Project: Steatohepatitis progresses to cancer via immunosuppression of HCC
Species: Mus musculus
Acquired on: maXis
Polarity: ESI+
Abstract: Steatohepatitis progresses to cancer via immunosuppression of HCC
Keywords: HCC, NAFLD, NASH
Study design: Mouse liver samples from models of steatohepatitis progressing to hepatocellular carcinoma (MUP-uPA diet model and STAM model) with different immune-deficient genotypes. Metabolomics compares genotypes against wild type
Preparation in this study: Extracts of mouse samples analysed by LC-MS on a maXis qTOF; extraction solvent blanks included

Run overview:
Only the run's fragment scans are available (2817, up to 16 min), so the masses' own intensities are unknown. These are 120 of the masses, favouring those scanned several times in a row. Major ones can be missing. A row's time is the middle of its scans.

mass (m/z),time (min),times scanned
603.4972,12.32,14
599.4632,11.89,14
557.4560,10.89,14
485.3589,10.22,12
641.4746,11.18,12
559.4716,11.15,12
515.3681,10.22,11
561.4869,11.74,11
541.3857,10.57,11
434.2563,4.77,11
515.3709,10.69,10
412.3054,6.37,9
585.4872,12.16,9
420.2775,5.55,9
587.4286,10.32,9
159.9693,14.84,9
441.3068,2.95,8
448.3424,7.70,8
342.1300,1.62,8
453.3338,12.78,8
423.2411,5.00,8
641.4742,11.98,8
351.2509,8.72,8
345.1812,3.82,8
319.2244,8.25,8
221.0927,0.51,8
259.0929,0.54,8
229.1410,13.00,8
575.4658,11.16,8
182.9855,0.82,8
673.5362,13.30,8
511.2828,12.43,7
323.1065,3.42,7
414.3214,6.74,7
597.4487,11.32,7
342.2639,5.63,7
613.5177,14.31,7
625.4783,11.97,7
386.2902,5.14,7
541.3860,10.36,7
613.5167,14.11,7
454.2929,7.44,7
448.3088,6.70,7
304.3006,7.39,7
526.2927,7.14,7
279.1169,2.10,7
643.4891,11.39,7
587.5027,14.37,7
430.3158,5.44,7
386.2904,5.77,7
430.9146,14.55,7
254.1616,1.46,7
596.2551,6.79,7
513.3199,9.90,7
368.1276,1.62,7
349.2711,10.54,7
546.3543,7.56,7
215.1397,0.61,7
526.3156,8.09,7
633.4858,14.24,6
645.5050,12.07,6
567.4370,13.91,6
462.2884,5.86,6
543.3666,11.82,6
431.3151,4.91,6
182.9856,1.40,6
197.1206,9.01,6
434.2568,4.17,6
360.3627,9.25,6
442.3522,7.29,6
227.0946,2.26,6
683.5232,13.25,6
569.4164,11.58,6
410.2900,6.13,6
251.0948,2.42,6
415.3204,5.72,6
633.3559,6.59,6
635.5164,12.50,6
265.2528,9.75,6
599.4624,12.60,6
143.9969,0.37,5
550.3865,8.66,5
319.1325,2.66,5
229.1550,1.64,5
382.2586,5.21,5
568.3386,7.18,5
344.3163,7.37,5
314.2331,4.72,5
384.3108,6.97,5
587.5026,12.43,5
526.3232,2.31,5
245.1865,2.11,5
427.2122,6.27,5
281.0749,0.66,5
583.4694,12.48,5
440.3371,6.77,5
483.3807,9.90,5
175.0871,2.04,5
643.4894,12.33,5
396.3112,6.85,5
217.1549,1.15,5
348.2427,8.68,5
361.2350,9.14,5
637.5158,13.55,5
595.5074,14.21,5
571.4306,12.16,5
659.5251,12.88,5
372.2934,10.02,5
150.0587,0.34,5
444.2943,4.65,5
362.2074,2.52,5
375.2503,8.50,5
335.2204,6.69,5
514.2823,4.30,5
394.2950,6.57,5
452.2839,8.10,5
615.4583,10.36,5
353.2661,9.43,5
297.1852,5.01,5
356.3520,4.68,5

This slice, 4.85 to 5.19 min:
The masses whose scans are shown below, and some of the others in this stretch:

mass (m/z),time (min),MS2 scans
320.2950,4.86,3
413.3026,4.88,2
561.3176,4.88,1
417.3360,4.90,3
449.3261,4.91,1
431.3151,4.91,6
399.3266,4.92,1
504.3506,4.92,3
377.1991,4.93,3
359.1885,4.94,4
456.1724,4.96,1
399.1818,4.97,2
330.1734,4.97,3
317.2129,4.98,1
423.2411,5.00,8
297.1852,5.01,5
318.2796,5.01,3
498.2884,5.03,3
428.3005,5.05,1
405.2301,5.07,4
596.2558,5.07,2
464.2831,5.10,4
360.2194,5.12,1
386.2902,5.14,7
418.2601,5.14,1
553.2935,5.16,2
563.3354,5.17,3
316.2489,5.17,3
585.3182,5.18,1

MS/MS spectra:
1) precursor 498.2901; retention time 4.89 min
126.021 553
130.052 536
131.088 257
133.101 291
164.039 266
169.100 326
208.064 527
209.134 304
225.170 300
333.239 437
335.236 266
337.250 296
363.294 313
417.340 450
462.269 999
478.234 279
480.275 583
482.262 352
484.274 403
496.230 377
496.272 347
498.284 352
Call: Best ion formula, uncertain: C26H44NO6S+.

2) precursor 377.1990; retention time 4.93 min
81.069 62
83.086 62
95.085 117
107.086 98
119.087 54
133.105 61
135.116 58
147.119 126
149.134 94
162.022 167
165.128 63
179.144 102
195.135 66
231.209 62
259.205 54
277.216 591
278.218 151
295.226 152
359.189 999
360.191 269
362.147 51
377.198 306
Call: [M+H]+ of C21H29ClN2O2; best candidate, uncertain: CNCC(O)c1ccc(Cl)c(C(=O)NCC23CC4CC(CC(C4)C2)C3)c1. This scan alone may not settle the call. Confidence 0.63.
Ranked candidates for C21H29ClN2O2 [M+H]+: CNCC(O)c1ccc(Cl)c(C(=O)NCC23CC4CC(CC(C4)C2)C3)c1, p=63%; none of these, p=37%
Peak assignments: 377.198 = C21H30ClN2O2+ precursor; 359.189 = C21H28ClN2O+ (loss of H2O); 277.216 = C18H29O2+ (loss of C3HClN2); 259.205 = C18H27O+ (loss of C3H3ClN2O); 165.128 = C11H17O+; 107.086 = C8H11+; 95.085 = C7H11+; 83.086 = C6H11+; 81.069 = C6H9+

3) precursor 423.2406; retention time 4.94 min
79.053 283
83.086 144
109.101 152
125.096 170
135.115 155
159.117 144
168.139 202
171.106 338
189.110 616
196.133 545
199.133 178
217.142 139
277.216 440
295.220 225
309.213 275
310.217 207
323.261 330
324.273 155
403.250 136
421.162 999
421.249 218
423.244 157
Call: Low-mass fragments fit 168.139 C10H18NO+, 159.117 C12H15+, 109.101 C8H13+, 83.086 C6H11+, 79.053 C6H7+.

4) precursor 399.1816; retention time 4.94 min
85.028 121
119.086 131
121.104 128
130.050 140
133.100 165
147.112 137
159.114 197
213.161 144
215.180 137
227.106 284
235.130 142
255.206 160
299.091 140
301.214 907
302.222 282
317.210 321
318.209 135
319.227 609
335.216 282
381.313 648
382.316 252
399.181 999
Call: Elutes with scan 2, and together they fit one molecule, C21H29ClN2O2, as [M+H]+ there and [M+Na]+ here. Going by this scan only: Low-mass fragments fit 147.112 C6H15N2O2+, 130.050 C5H8NO3+, 119.086 C9H11+, 85.028 C4H5O2+.

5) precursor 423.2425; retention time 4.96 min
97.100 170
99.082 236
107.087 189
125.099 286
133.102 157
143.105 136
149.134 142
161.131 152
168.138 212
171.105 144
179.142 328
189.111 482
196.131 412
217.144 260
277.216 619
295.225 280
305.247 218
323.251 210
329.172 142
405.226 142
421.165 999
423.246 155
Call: Low-mass fragments fit 133.102 C10H13+, 97.100 C7H13+.

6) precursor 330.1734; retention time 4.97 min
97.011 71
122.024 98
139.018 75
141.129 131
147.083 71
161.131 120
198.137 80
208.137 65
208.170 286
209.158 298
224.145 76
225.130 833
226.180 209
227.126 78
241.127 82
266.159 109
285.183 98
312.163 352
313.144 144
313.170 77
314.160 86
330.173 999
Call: Best ion formula, uncertain: C16H28NO4S+. This scan alone may not settle the call. Confidence 0.73.
Peak assignments: 330.173 = C16H28NO4S+ precursor; 312.163 = C16H26NO3S+ (loss of H2O); 226.180 = C13H24NO2+ (loss of C3H4O2S); 225.130 = C13H21OS+ (loss of C3H7NO3); 208.170 = C13H22NO+ (loss of C3H6O3S); 208.137 = C9H22NO2S+ (loss of C7H6O2); 122.024 = C6H4NO2+; 97.011 = C5H5S+

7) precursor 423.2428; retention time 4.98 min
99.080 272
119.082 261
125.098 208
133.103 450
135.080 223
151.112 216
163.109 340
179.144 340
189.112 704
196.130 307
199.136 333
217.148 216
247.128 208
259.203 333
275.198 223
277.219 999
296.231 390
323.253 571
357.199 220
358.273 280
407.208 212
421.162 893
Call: Low-mass fragments fit 151.112 C10H15O+.

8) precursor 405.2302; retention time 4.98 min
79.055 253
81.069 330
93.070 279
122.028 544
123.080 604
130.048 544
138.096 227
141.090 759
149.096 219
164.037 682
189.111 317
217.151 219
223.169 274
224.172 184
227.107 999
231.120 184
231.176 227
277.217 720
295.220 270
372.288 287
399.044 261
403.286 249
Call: Low-mass fragments fit 93.070 C7H9+, 81.069 C6H9+, 79.055 C6H7+.

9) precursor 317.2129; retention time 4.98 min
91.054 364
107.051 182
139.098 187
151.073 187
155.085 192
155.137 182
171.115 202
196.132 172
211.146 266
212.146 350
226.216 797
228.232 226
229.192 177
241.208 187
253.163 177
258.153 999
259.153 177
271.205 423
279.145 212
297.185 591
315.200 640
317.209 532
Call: Best ion formula, uncertain: C20H29O3+. This scan alone may not settle the call. Some main peaks are unassigned, so the spectrum may be mixed.

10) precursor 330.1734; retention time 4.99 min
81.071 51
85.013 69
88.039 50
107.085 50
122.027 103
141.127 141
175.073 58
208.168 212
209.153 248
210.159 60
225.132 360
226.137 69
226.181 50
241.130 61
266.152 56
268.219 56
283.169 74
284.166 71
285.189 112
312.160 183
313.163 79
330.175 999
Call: Best ion formula, uncertain: C16H28NO4S+. Confidence 0.84.
Peak assignments: 330.175 = C16H28NO4S+ precursor; 266.152 = C15H22O4+•; 241.130 = C12H19NO4+•; 226.181 = C13H24NO2+ (loss of C3H4O2S); 225.132 = C13H21OS+ (loss of C3H7NO3); 209.153 = C13H21O2+ (loss of C3H7NO2S); 208.168 = C13H22NO+ (loss of C3H6O3S); 141.127 = C9H17O+ (loss of C7H11NO3S); 122.027 = C3H8NO2S+; 107.085 = C8H11+; 88.039 = C3H6NO2+; 81.071 = C6H9+

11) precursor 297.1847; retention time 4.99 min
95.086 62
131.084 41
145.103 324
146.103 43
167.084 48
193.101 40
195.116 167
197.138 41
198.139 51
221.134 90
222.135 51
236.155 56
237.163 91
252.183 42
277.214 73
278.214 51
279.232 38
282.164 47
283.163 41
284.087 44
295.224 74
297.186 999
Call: Best ion formula, uncertain: C20H25O2+.

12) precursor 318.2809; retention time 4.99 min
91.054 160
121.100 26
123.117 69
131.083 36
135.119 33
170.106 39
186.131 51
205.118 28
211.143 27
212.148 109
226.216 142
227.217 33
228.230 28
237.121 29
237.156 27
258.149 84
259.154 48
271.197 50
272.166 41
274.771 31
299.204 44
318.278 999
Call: Best ion formula, uncertain: C21H36NO+. This scan alone may not settle the call.

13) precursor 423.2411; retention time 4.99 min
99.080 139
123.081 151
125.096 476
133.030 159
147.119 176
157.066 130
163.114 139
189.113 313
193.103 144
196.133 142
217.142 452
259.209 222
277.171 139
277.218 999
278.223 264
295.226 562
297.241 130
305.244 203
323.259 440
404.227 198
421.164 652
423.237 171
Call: Low-mass fragments fit 125.096 C8H13O+, 123.081 C8H11O+.

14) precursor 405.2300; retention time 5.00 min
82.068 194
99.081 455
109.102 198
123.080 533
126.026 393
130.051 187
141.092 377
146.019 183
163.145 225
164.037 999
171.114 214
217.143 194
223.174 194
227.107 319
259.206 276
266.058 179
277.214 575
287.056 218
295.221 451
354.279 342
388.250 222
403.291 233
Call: Low-mass fragments fit 141.092 C8H13O2+, 109.102 C8H13+.

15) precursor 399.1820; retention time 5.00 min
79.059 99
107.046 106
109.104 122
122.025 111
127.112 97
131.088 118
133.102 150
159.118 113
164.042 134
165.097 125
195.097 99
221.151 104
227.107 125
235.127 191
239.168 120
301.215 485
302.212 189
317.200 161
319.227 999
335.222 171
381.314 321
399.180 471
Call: Appears at about the same time as scan 2, and the two masses fit one molecule, C21H29ClN2O2, as [M+H]+ there and [M+Na]+ here. Without that clue: Low-mass fragments fit 133.102 C10H13+, 127.112 C8H15O+.

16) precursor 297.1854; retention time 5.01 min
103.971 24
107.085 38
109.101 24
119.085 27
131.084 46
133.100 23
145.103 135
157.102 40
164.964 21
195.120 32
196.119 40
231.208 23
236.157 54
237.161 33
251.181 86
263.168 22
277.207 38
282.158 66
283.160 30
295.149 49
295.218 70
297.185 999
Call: Best ion formula, uncertain: C20H25O2+.

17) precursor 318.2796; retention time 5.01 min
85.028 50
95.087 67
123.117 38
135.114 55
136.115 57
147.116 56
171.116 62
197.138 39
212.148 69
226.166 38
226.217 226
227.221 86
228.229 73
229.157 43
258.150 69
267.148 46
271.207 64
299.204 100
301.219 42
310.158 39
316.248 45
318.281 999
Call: Best ion formula, uncertain: C21H36NO+.

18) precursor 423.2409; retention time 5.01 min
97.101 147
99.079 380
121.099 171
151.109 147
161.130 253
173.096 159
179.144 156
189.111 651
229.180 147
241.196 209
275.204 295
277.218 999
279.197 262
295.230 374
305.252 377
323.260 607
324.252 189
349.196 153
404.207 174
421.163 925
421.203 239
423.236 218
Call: Best ion formula, uncertain: C20H39O7S+.

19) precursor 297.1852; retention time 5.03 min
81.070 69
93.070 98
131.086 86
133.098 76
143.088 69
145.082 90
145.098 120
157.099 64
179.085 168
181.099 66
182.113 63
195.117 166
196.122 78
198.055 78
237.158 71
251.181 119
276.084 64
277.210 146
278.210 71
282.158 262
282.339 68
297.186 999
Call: Best ion formula, uncertain: C20H25O2+.

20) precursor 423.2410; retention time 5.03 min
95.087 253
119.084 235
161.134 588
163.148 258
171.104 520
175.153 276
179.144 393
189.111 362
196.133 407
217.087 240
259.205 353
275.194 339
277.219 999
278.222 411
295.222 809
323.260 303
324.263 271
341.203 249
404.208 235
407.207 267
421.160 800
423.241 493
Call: Low-mass fragments fit 163.148 C12H19+.

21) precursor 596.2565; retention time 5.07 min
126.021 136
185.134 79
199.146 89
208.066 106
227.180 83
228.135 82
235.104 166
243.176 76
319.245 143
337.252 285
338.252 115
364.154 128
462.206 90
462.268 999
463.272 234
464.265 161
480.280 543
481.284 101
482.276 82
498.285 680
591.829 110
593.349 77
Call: [M+H]+ of C26H45NO10S2; a weak lead is 3-Sulfocholyltaurine, CC(CCC(=O)NCCS(=O)(=O)O)C1CCC2C3C(O)CC4CC(OS(=O)(=O)O)CCC4(C)C3CC(O)C12C or something close to it. Confidence 0.51.
Ranked candidates for C26H45NO10S2 [M+H]+: 3-Sulfocholyltaurine, CC(CCC(=O)NCCS(=O)(=O)O)C1CCC2C3C(O)CC4CC(OS(=O)(=O)O)CCC4(C)C3CC(O)C12C, p=32%; CC(CCC(=O)NCCS(=O)(=O)O)C1CCC2C3C(OS(=O)(=O)O)CC4CC(O)CCC4(C)C3CC(O)C12C, p=7%; CC(CCC(=O)NCCS(=O)(=O)O)C1CCC2C3C(OS(=O)(=O)O)C(O)C4CC(O)CCC4(C)C3CCC12C, p=3%; none of these, p=58%
Peak assignments: 337.252 = C24H33O+; 319.245 = C21H35S+; 227.180 = C17H23+

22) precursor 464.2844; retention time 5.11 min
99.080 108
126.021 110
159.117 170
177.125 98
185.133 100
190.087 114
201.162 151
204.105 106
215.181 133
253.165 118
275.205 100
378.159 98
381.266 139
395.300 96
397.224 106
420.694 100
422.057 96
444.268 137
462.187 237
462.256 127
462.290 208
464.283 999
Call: Best ion formula, uncertain: C26H42NO4S+. This scan alone may not settle the call.

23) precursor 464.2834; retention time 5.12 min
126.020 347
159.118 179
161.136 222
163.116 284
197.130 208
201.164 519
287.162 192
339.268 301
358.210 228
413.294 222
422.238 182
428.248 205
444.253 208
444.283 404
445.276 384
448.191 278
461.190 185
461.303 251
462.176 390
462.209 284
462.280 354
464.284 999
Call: Best ion formula, uncertain: C26H42NO4S+. This scan alone may not settle the call.

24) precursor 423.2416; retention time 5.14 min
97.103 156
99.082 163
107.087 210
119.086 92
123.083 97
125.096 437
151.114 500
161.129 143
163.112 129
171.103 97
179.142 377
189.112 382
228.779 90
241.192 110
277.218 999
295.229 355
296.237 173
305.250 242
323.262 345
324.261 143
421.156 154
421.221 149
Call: Low-mass fragments fit 163.112 C11H15O+, 119.086 C9H11+.

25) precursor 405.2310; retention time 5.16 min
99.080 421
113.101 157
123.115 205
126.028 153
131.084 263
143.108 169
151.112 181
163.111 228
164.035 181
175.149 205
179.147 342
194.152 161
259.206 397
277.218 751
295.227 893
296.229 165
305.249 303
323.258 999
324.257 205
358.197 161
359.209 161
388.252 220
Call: Low-mass fragments fit 151.112 C10H15O+.

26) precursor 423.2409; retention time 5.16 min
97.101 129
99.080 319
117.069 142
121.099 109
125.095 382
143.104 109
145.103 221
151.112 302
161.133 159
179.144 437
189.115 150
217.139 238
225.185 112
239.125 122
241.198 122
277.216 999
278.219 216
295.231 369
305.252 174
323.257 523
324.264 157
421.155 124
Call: Best ion formula, uncertain: C20H39O7S+. Confidence 0.60.
Peak assignments: 323.257 = C20H35O3+; 305.252 = C17H37O2S+ (loss of C3H2O5); 277.216 = C18H29O2+; 241.198 = C15H29S+ (loss of C5H10O7); 225.185 = C14H25O2+ (loss of C6H14O5S); 179.144 = C12H19O+; 161.133 = C12H17+; 151.112 = C10H15O+; 117.069 = C9H9+; 99.080 = C6H11O+; 97.101 = C7H13+

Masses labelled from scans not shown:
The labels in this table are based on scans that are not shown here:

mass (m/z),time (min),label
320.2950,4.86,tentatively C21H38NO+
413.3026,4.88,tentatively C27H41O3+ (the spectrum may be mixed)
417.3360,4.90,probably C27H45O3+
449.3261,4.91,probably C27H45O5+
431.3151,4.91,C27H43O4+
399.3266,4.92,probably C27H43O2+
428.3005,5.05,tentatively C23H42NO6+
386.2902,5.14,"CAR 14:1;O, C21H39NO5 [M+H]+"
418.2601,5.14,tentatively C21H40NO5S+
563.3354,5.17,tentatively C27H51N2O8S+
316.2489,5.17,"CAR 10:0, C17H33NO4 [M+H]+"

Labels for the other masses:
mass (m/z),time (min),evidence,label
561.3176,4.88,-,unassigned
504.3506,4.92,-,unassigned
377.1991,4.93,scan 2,"tentatively CNCC(O)c1ccc(Cl)c(C(=O)NCC23CC4CC(CC(C4)C2)C3)c1, C21H29ClN2O2 [M+H]+"
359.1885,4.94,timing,probably [M+H-H2O]+ of the molecule that gives 377.1991 (C21H29ClN2O2)
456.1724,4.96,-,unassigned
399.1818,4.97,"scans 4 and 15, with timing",probably [M+Na]+ of the molecule that gives 377.1991 (C21H29ClN2O2)
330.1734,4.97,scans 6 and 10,tentatively C16H28NO4S+
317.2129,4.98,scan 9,tentatively C20H29O3+ (the spectrum may be mixed)
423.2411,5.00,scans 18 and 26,tentatively C20H39O7S+
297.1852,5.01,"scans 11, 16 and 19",tentatively C20H25O2+
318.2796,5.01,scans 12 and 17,tentatively C21H36NO+
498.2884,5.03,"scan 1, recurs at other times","tentatively C26H44NO6S+ (perhaps background, or a peak's tail)"
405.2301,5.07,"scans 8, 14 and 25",unassigned
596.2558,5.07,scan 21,"tentatively 3-Sulfocholyltaurine or an isomer, C26H45NO10S2 [M+H]+"
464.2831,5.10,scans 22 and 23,tentatively C26H42NO4S+
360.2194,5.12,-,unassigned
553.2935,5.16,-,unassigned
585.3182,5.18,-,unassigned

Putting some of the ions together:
- At 4.93 min, 3 masses probably come from one molecule, tentatively CNCC(O)c1ccc(Cl)c(C(=O)NCC23CC4CC(CC(C4)C2)C3)c1 (C21H29ClN2O2): 377.1991 [M+H]+, 399.1818 [M+Na]+ and 359.1885 [M+H-H2O]+.